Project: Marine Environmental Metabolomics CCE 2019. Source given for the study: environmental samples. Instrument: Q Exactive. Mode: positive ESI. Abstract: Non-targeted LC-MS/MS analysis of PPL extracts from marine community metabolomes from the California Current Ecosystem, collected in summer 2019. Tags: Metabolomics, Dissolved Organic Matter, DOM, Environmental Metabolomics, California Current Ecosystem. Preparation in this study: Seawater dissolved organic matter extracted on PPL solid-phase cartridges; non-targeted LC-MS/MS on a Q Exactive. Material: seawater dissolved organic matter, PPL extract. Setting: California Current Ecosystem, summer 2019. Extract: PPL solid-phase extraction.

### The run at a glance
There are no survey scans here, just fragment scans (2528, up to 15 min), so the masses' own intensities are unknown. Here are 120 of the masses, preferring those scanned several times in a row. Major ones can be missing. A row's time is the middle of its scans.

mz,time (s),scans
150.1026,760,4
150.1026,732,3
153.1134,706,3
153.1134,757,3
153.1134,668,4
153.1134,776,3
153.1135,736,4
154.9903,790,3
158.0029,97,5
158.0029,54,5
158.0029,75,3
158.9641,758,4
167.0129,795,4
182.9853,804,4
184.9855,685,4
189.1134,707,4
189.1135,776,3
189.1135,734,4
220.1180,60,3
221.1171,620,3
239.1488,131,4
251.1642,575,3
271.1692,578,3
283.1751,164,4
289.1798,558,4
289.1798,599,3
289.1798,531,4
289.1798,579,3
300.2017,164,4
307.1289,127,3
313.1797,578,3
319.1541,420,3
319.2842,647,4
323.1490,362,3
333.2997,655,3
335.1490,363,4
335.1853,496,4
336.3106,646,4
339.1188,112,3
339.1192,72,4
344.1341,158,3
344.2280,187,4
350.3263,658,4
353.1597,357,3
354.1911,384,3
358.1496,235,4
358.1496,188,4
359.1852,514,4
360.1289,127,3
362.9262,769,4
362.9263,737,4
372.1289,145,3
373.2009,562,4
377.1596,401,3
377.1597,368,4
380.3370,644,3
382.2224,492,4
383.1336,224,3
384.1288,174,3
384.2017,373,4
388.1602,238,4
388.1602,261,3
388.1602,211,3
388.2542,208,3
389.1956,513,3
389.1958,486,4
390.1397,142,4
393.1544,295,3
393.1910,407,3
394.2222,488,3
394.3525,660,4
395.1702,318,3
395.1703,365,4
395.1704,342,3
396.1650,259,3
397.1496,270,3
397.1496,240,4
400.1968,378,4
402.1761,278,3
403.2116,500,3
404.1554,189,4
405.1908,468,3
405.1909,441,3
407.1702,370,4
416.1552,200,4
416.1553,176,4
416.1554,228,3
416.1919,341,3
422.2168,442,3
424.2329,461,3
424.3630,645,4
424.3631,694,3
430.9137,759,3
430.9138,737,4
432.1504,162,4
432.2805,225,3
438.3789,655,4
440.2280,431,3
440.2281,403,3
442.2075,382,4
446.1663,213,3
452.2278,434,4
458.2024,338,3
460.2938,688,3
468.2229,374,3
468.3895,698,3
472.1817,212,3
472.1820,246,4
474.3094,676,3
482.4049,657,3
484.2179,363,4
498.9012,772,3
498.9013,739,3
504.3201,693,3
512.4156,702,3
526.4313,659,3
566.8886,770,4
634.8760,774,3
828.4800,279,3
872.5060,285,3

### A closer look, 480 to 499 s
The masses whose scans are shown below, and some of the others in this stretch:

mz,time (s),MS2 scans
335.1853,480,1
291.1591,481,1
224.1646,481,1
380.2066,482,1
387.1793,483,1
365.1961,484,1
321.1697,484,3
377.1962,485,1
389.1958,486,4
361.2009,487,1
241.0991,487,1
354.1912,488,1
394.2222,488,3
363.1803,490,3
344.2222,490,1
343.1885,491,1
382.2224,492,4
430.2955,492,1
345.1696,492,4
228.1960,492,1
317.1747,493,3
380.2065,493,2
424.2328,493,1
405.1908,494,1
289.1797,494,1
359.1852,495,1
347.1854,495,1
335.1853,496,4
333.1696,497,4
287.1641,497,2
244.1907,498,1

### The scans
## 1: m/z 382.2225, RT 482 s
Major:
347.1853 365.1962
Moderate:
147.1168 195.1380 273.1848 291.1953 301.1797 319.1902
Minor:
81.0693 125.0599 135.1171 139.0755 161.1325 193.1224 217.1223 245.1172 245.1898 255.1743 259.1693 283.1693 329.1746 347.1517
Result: C20H32NO6+; most likely C20H28O6 as [M+NH4]+. No structure assigned.

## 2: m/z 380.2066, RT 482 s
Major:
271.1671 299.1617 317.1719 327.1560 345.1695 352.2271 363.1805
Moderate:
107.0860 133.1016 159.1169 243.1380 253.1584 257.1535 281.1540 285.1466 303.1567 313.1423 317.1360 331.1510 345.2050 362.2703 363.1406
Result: Composition C20H30NO6+; not identified further. This ion alone may not settle the call.

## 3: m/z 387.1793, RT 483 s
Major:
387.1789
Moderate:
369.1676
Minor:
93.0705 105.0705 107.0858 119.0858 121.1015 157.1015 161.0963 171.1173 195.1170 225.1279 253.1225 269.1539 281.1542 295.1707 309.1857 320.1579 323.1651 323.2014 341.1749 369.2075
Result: C20H28NaO6+; most likely C20H28O6 as [M+Na]+. No structure assigned. This ion alone may not settle the call.
Peak formulas, by exact mass:
  93.0705 C7H9+
  105.0705 C8H9+
  107.0858 C8H11+
  119.0858 C9H11+
  121.1015 C9H13+
  161.0963 C11H13O+
  171.1173 C13H15+
  195.1170 C15H15+
  225.1279 C16H17O+
  253.1225 C17H17O2+
  269.1539 C18H21O2+
  281.1542 C19H21O2+
  295.1707 C20H23O2+
  369.1676 C20H26NaO5+
  387.1789 C20H28NaO6+ (precursor)

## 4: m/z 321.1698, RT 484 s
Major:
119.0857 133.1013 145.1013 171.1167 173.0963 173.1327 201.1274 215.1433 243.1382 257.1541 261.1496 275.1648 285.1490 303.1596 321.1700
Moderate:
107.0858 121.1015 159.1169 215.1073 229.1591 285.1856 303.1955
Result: C18H25O5+; most likely C18H24O5 as [M+H]+. No structure assigned.
Peak formulas, by exact mass:
  107.0858 C8H11+
  119.0857 C9H11+
  121.1015 C9H13+
  133.1013 C10H13+
  159.1169 C12H15+
  171.1167 C13H15+
  173.1327 C13H17+
  201.1274 C14H17O+
  215.1073 C14H15O2+
  215.1433 C15H19O+
  229.1591 C16H21O+
  243.1382 C16H19O2+
  257.1541 C17H21O2+
  261.1496 C16H21O3+
  275.1648 C17H23O3+
  285.1490 C18H21O3+
  303.1596 C18H23O4+
  321.1700 C18H25O5+ (precursor)

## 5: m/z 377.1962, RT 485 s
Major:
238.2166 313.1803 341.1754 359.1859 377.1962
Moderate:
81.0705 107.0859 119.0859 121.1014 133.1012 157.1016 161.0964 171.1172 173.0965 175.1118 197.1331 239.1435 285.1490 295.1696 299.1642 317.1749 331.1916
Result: C21H29O6+; most likely C21H28O6 as [M+H]+. No structure assigned.
Peak formulas, by exact mass:
  81.0705 C6H9+
  107.0859 C8H11+
  119.0859 C9H11+
  121.1014 C9H13+
  133.1012 C10H13+
  161.0964 C11H13O+
  171.1172 C13H15+
  175.1118 C12H15O+
  197.1331 C15H17+
  239.1435 C17H19O+
  285.1490 C18H21O3+
  295.1696 C20H23O2+
  299.1642 C19H23O3+
  313.1803 C20H25O3+
  317.1749 C19H25O4+
  331.1916 C20H27O4+
  341.1754 C21H25O4+
  359.1859 C21H27O5+
  377.1962 C21H29O6+ (precursor)

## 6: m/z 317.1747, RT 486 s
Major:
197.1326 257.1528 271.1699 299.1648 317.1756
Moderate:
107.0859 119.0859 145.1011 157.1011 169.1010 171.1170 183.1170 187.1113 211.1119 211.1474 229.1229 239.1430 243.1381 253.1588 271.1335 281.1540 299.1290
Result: Composition C19H25O4+; not identified further.
Peak formulas, by exact mass:
  107.0859 C8H11+
  119.0859 C9H11+
  169.1010 C13H13+
  171.1170 C13H15+
  183.1170 C14H15+
  197.1326 C15H17+
  211.1119 C15H15O+
  229.1229 C15H17O2+
  239.1430 C17H19O+
  243.1381 C16H19O2+
  253.1588 C18H21O+
  271.1335 C17H19O3+
  271.1699 C18H23O2+
  281.1540 C19H21O2+
  299.1648 C19H23O3+
  317.1756 C19H25O4+ (precursor)

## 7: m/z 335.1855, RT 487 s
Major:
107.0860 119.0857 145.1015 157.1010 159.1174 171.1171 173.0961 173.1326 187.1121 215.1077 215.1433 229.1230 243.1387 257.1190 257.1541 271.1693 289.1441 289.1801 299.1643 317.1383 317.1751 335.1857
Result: Composition C19H27O5+; not identified further.
Peak formulas, by exact mass:
  107.0860 C8H11+
  119.0857 C9H11+
  159.1174 C12H15+
  171.1171 C13H15+
  173.1326 C13H17+
  187.1121 C13H15O+
  215.1077 C14H15O2+
  215.1433 C15H19O+
  229.1230 C15H17O2+
  243.1387 C16H19O2+
  257.1190 C16H17O3+
  257.1541 C17H21O2+
  271.1693 C18H23O2+
  289.1441 C17H21O4+
  289.1801 C18H25O3+
  299.1643 C19H23O3+
  317.1751 C19H25O4+
  335.1857 C19H27O5+ (precursor)

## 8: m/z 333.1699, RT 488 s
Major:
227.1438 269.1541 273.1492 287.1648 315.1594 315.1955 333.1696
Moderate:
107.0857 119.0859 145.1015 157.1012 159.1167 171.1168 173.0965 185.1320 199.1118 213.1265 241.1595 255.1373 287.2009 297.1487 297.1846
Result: Composition C19H25O5+; not identified further.
Peak formulas, by exact mass:
  107.0857 C8H11+
  119.0859 C9H11+
  159.1167 C12H15+
  171.1168 C13H15+
  199.1118 C14H15O+
  227.1438 C16H19O+
  241.1595 C17H21O+
  269.1541 C18H21O2+
  273.1492 C17H21O3+
  287.1648 C18H23O3+
  297.1487 C19H21O3+
  315.1594 C19H23O4+
  333.1696 C19H25O5+ (precursor)

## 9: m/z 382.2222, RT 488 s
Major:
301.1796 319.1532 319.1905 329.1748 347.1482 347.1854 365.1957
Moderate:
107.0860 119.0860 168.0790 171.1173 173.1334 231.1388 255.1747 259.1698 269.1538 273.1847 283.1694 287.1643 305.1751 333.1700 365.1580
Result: C20H32NO6+; most likely C20H28O6 as [M+NH4]+. No structure assigned.
Peak formulas, by exact mass:
  107.0860 C8H11+
  119.0860 C9H11+
  168.0790 C9H12O3+•
  171.1173 C13H15+
  173.1334 C13H17+
  231.1388 C15H19O2+
  255.1747 C18H23O+
  259.1698 C17H23O2+
  269.1538 C18H21O2+
  283.1694 C19H23O2+
  287.1643 C18H23O3+
  305.1751 C18H25O4+
  319.1905 C19H27O4+
  329.1748 C20H25O4+
  333.1700 C19H25O5+
  347.1854 C20H27O5+

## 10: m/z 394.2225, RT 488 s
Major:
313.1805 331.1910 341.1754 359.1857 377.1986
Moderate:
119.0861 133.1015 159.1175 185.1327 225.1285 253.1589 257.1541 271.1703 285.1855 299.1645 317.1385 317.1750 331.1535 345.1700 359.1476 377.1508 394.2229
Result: Elutes with scan 5, and the two masses fit one molecule, C21H28O6, as [M+H]+ there and [M+NH4]+ here. So this ion is probably C21H32NO6+.
Peak formulas, by exact mass:
  119.0861 C9H11+
  133.1015 C10H13+
  159.1175 C12H15+
  185.1327 C14H17+
  253.1589 C18H21O+
  257.1541 C17H21O2+
  271.1703 C18H23O2+
  285.1855 C19H25O2+
  299.1645 C19H23O3+
  313.1805 C20H25O3+
  317.1385 C18H21O5+
  317.1750 C19H25O4+
  331.1910 C20H27O4+
  341.1754 C21H25O4+
  345.1700 C20H25O5+
  359.1857 C21H27O5+
  377.1986 C21H29O6+
  394.2229 C21H32NO6+ (precursor)

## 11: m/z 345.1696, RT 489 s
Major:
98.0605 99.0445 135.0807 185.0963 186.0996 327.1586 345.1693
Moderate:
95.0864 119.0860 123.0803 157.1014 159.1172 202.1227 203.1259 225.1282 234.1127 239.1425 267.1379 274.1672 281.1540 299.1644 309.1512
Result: Composition C20H25O5+; not identified further.
Peak formulas, by exact mass:
  95.0864 C7H11+
  99.0445 C5H7O2+
  119.0860 C9H11+
  123.0803 C8H11O+
  135.0807 C9H11O+
  159.1172 C12H15+
  185.0963 C13H13O+
  225.1282 C16H17O+
  281.1540 C19H21O2+
  299.1644 C19H23O3+
  345.1693 C20H25O5+ (precursor)

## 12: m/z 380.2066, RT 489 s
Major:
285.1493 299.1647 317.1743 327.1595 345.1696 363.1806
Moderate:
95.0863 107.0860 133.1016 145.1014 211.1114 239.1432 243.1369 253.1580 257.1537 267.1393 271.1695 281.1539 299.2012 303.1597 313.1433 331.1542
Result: C20H30NO6+; most likely C20H26O6 as [M+NH4]+. No structure assigned.
Peak formulas, by exact mass:
  95.0863 C7H11+
  107.0860 C8H11+
  133.1016 C10H13+
  239.1432 C17H19O+
  257.1537 C17H21O2+
  267.1393 C18H19O2+
  271.1695 C18H23O2+
  281.1539 C19H21O2+
  285.1493 C18H21O3+
  299.1647 C19H23O3+
  303.1597 C18H23O4+
  327.1595 C20H23O4+
  331.1542 C19H23O5+
  363.1806 C20H27O6+

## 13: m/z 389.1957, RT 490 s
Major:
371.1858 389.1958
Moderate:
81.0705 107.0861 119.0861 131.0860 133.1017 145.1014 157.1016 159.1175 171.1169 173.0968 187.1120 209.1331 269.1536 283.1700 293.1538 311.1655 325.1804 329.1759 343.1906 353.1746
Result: Composition C22H29O6+; not identified further.
Peak formulas, by exact mass:
  81.0705 C6H9+
  107.0861 C8H11+
  119.0861 C9H11+
  131.0860 C10H11+
  133.1017 C10H13+
  159.1175 C12H15+
  171.1169 C13H15+
  187.1120 C13H15O+
  209.1331 C16H17+
  283.1700 C19H23O2+
  293.1538 C20H21O2+
  311.1655 C20H23O3+
  325.1804 C21H25O3+
  329.1759 C20H25O4+
  343.1906 C21H27O4+
  371.1858 C22H27O5+
  389.1958 C22H29O6+ (precursor)

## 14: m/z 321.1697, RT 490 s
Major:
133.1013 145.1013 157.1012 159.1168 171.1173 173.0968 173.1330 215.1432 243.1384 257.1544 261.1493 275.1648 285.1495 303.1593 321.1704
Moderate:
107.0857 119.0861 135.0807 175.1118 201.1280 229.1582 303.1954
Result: C18H25O5+; most likely C18H24O5 as [M+H]+. No structure assigned.
Peak formulas, by exact mass:
  107.0857 C8H11+
  119.0861 C9H11+
  133.1013 C10H13+
  135.0807 C9H11O+
  159.1168 C12H15+
  171.1173 C13H15+
  173.1330 C13H17+
  175.1118 C12H15O+
  201.1280 C14H17O+
  215.1432 C15H19O+
  243.1384 C16H19O2+
  257.1544 C17H21O2+
  261.1493 C16H21O3+
  275.1648 C17H23O3+
  285.1495 C18H21O3+
  303.1593 C18H23O4+
  321.1704 C18H25O5+ (precursor)

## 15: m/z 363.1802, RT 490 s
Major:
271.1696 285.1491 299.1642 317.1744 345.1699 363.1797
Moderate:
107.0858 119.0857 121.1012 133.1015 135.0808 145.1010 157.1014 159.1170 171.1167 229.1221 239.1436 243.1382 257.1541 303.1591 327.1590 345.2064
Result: C20H27O6+; most likely C20H26O6 as [M+H]+. No structure assigned.
Peak formulas, by exact mass:
  107.0858 C8H11+
  119.0857 C9H11+
  121.1012 C9H13+
  133.1015 C10H13+
  135.0808 C9H11O+
  159.1170 C12H15+
  171.1167 C13H15+
  239.1436 C17H19O+
  243.1382 C16H19O2+
  257.1541 C17H21O2+
  271.1696 C18H23O2+
  285.1491 C18H21O3+
  303.1591 C18H23O4+
  345.1699 C20H25O5+
  363.1797 C20H27O6+ (precursor)

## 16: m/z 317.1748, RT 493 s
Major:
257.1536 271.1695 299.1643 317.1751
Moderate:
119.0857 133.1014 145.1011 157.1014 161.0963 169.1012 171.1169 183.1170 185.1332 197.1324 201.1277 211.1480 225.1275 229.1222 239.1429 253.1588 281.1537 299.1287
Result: C19H25O4+; most likely C19H24O4 as [M+H]+. No structure assigned.
Peak formulas, by exact mass:
  119.0857 C9H11+
  133.1014 C10H13+
  161.0963 C11H13O+
  169.1012 C13H13+
  171.1169 C13H15+
  183.1170 C14H15+
  185.1332 C14H17+
  197.1324 C15H17+
  201.1277 C14H17O+
  211.1480 C16H19+
  225.1275 C16H17O+
  229.1222 C15H17O2+
  253.1588 C18H21O+
  257.1536 C17H21O2+
  271.1695 C18H23O2+
  281.1537 C19H21O2+
  299.1643 C19H23O3+
  317.1751 C19H25O4+ (precursor)

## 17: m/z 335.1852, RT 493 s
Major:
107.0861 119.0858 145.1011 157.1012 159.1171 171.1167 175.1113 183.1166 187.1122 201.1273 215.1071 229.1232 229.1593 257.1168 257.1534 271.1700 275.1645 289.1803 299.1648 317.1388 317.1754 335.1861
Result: Composition C19H27O5+; not identified further.
Peak formulas, by exact mass:
  107.0861 C8H11+
  119.0858 C9H11+
  159.1171 C12H15+
  171.1167 C13H15+
  183.1166 C14H15+
  187.1122 C13H15O+
  201.1273 C14H17O+
  215.1071 C14H15O2+
  229.1232 C15H17O2+
  229.1593 C16H21O+
  271.1700 C18H23O2+
  275.1645 C17H23O3+
  289.1803 C18H25O3+
  299.1648 C19H23O3+
  317.1754 C19H25O4+
  335.1861 C19H27O5+ (precursor)

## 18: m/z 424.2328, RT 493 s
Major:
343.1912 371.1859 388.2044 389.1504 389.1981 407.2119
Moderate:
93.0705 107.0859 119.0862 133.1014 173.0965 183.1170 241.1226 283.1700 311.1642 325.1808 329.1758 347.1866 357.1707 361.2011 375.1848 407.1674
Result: C22H34NO7+; most likely C22H30O7 as [M+NH4]+. No structure assigned.
Peak formulas, by exact mass:
  93.0705 C7H9+
  107.0859 C8H11+
  119.0862 C9H11+
  133.1014 C10H13+
  183.1170 C14H15+
  283.1700 C19H23O2+
  325.1808 C21H25O3+
  329.1758 C20H25O4+
  343.1912 C21H27O4+
  347.1866 C20H27O5+
  357.1707 C21H25O5+
  361.2011 C21H29O5+
  371.1859 C22H27O5+
  389.1981 C22H29O6+

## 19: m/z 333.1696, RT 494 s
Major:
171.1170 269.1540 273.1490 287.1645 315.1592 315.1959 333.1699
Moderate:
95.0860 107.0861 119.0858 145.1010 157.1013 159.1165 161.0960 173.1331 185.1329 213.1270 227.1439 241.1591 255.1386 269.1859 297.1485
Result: Composition C19H25O5+; not identified further.
Peak formulas, by exact mass:
  95.0860 C7H11+
  107.0861 C8H11+
  119.0858 C9H11+
  159.1165 C12H15+
  161.0960 C11H13O+
  171.1170 C13H15+
  173.1331 C13H17+
  185.1329 C14H17+
  227.1439 C16H19O+
  241.1591 C17H21O+
  255.1386 C17H19O2+
  269.1540 C18H21O2+
  273.1490 C17H21O3+
  287.1645 C18H23O3+
  315.1592 C19H23O4+
  333.1699 C19H25O5+ (precursor)

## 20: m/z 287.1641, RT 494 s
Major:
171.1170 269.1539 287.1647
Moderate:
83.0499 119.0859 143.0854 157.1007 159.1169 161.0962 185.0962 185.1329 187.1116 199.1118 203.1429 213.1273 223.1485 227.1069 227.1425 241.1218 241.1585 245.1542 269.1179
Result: Composition C18H23O3+; not identified further.
Peak formulas, by exact mass:
  83.0499 C5H7O+
  119.0859 C9H11+
  143.0854 C11H11+
  159.1169 C12H15+
  161.0962 C11H13O+
  171.1170 C13H15+
  185.0962 C13H13O+
  185.1329 C14H17+
  187.1116 C13H15O+
  199.1118 C14H15O+
  203.1429 C14H19O+
  213.1273 C15H17O+
  223.1485 C17H19+
  227.1069 C15H15O2+
  245.1542 C16H21O2+
  269.1539 C18H21O2+
  287.1647 C18H23O3+ (precursor)

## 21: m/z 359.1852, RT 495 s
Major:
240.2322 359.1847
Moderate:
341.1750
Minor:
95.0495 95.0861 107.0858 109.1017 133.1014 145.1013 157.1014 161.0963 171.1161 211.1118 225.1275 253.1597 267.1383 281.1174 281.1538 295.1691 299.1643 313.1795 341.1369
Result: Composition C21H27O5+; not identified further.

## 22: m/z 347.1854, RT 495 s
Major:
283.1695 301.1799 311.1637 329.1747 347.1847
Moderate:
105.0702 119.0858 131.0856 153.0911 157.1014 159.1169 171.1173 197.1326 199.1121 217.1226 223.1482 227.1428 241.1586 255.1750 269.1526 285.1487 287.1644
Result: Composition C20H27O5+; not identified further.
Peak formulas, by exact mass:
  105.0702 C8H9+
  119.0858 C9H11+
  131.0856 C10H11+
  153.0911 C9H13O2+
  159.1169 C12H15+
  171.1173 C13H15+
  197.1326 C15H17+
  199.1121 C14H15O+
  217.1226 C14H17O2+
  223.1482 C17H19+
  241.1586 C17H21O+
  255.1750 C18H23O+
  283.1695 C19H23O2+
  285.1487 C18H21O3+
  287.1644 C18H23O3+
  301.1799 C19H25O3+
  347.1847 C20H27O5+ (precursor)

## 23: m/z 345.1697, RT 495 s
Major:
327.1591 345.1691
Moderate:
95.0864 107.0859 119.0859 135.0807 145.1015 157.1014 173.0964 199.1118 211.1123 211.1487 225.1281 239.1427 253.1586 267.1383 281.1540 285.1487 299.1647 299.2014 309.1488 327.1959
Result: Composition C20H25O5+; not identified further.
Peak formulas, by exact mass:
  95.0864 C7H11+
  107.0859 C8H11+
  119.0859 C9H11+
  135.0807 C9H11O+
  199.1118 C14H15O+
  211.1123 C15H15O+
  211.1487 C16H19+
  225.1281 C16H17O+
  267.1383 C18H19O2+
  281.1540 C19H21O2+
  285.1487 C18H21O3+
  299.1647 C19H23O3+
  309.1488 C20H21O3+
  345.1691 C20H25O5+ (precursor)

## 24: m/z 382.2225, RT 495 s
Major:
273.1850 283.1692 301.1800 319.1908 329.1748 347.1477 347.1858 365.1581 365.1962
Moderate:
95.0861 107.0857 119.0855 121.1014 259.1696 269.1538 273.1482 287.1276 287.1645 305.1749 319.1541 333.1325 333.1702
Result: C20H32NO6+; most likely C20H28O6 as [M+NH4]+. No structure assigned.
Peak formulas, by exact mass:
  95.0861 C7H11+
  107.0857 C8H11+
  119.0855 C9H11+
  121.1014 C9H13+
  259.1696 C17H23O2+
  269.1538 C18H21O2+
  273.1850 C18H25O2+
  287.1645 C18H23O3+
  301.1800 C19H25O3+
  305.1749 C18H25O4+
  319.1541 C18H23O5+
  319.1908 C19H27O4+
  329.1748 C20H25O4+
  333.1702 C19H25O5+
  347.1858 C20H27O5+
  365.1962 C20H29O6+

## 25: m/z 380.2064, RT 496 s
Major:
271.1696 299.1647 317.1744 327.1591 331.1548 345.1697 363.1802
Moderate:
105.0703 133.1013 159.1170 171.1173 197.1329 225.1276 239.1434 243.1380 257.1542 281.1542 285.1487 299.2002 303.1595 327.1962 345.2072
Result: C20H30NO6+; most likely C20H26O6 as [M+NH4]+. No structure assigned.
Peak formulas, by exact mass:
  105.0703 C8H9+
  133.1013 C10H13+
  159.1170 C12H15+
  171.1173 C13H15+
  197.1329 C15H17+
  239.1434 C17H19O+
  243.1380 C16H19O2+
  257.1542 C17H21O2+
  271.1696 C18H23O2+
  281.1542 C19H21O2+
  285.1487 C18H21O3+
  299.1647 C19H23O3+
  303.1595 C18H23O4+
  331.1548 C19H23O5+
  345.1697 C20H25O5+

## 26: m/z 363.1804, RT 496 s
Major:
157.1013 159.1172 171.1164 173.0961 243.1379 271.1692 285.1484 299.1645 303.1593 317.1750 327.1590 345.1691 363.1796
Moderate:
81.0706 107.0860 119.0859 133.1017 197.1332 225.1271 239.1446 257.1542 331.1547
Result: C20H27O6+; most likely C20H26O6 as [M+H]+. No structure assigned.
Peak formulas, by exact mass:
  81.0706 C6H9+
  107.0860 C8H11+
  119.0859 C9H11+
  133.1017 C10H13+
  159.1172 C12H15+
  197.1332 C15H17+
  239.1446 C17H19O+
  243.1379 C16H19O2+
  257.1542 C17H21O2+
  299.1645 C19H23O3+
  303.1593 C18H23O4+
  317.1750 C19H25O4+
  331.1547 C19H23O5+
  363.1796 C20H27O6+ (precursor)

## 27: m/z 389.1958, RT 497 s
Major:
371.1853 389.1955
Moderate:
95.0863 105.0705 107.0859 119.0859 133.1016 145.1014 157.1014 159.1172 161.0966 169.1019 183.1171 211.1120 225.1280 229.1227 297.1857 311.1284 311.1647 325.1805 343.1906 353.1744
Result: C22H29O6+; most likely C22H28O6 as [M+H]+. No structure assigned.
Candidates for C22H28O6 [M+H]+, with the chance of each:
  0.22 Quassin, COC1=CC(C)C2CC3OC(=O)CC4C(C)=C(OC)C(=O)C(C2(C)C1=O)C34C
  0.05 COC1=CC(C)C2CC3OC(=O)C=C4C(C)C5OCOC5C(C43C)C2(C)C1=O
  0.73 not listed
Peak formulas, by exact mass:
  95.0863 C7H11+
  105.0705 C8H9+
  107.0859 C8H11+
  119.0859 C9H11+
  133.1016 C10H13+
  159.1172 C12H15+
  161.0966 C11H13O+
  169.1019 C13H13+
  183.1171 C14H15+
  211.1120 C15H15O+
  225.1280 C16H17O+
  229.1227 C15H17O2+
  297.1857 C20H25O2+
  311.1284 C19H19O4+
  311.1647 C20H23O3+
  325.1805 C21H25O3+
  343.1906 C21H27O4+
  389.1955 C22H29O6+ (precursor)

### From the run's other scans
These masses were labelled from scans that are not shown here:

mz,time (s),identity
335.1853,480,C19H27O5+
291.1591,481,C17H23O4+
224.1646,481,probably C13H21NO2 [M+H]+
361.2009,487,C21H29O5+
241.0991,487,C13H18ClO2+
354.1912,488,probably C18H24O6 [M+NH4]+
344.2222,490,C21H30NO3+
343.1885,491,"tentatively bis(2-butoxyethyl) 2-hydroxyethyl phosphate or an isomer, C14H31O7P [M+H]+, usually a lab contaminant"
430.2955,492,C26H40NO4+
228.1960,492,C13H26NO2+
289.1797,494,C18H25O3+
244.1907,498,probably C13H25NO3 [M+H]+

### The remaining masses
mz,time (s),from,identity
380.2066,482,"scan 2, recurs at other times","probably C20H30NO6+ (perhaps background, or a peak's tail)"
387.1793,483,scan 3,probably C20H28O6 [M+Na]+
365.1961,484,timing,probably [M+H]+ of the molecule that gives 387.1793 (C20H28O6)
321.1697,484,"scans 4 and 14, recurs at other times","probably C18H24O5 [M+H]+ (perhaps background, or a peak's tail)"
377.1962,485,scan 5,probably C21H28O6 [M+H]+
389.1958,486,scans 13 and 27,probably C22H28O6 [M+H]+
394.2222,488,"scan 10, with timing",probably [M+NH4]+ of the molecule that gives 377.1962 (C21H28O6)
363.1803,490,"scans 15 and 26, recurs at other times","probably C20H26O6 [M+H]+ (perhaps background, or a peak's tail)"
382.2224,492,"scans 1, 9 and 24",probably C20H28O6 [M+NH4]+
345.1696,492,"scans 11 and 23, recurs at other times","C20H25O5+ (perhaps background, or a peak's tail)"
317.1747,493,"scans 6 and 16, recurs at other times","probably C19H24O4 [M+H]+ (perhaps background, or a peak's tail)"
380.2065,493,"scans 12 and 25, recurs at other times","probably C20H26O6 [M+NH4]+ (perhaps background, or a peak's tail)"
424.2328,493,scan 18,probably C22H30O7 [M+NH4]+
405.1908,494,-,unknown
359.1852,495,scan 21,probably C21H27O5+
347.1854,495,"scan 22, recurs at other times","C20H27O5+ (perhaps background, or a peak's tail)"
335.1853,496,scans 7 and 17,C19H27O5+
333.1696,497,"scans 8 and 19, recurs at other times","C19H25O5+ (perhaps background, or a peak's tail)"
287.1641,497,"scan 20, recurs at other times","C18H23O3+ (perhaps background, or a peak's tail)"

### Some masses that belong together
- At 483 s, 2 masses probably come from one molecule, C20H28O6: 387.1793 [M+Na]+ and 365.1961 [M+H]+.
- At 485 s, 2 masses probably come from one molecule, C21H28O6: 377.1962 [M+H]+ and 394.2222 [M+NH4]+.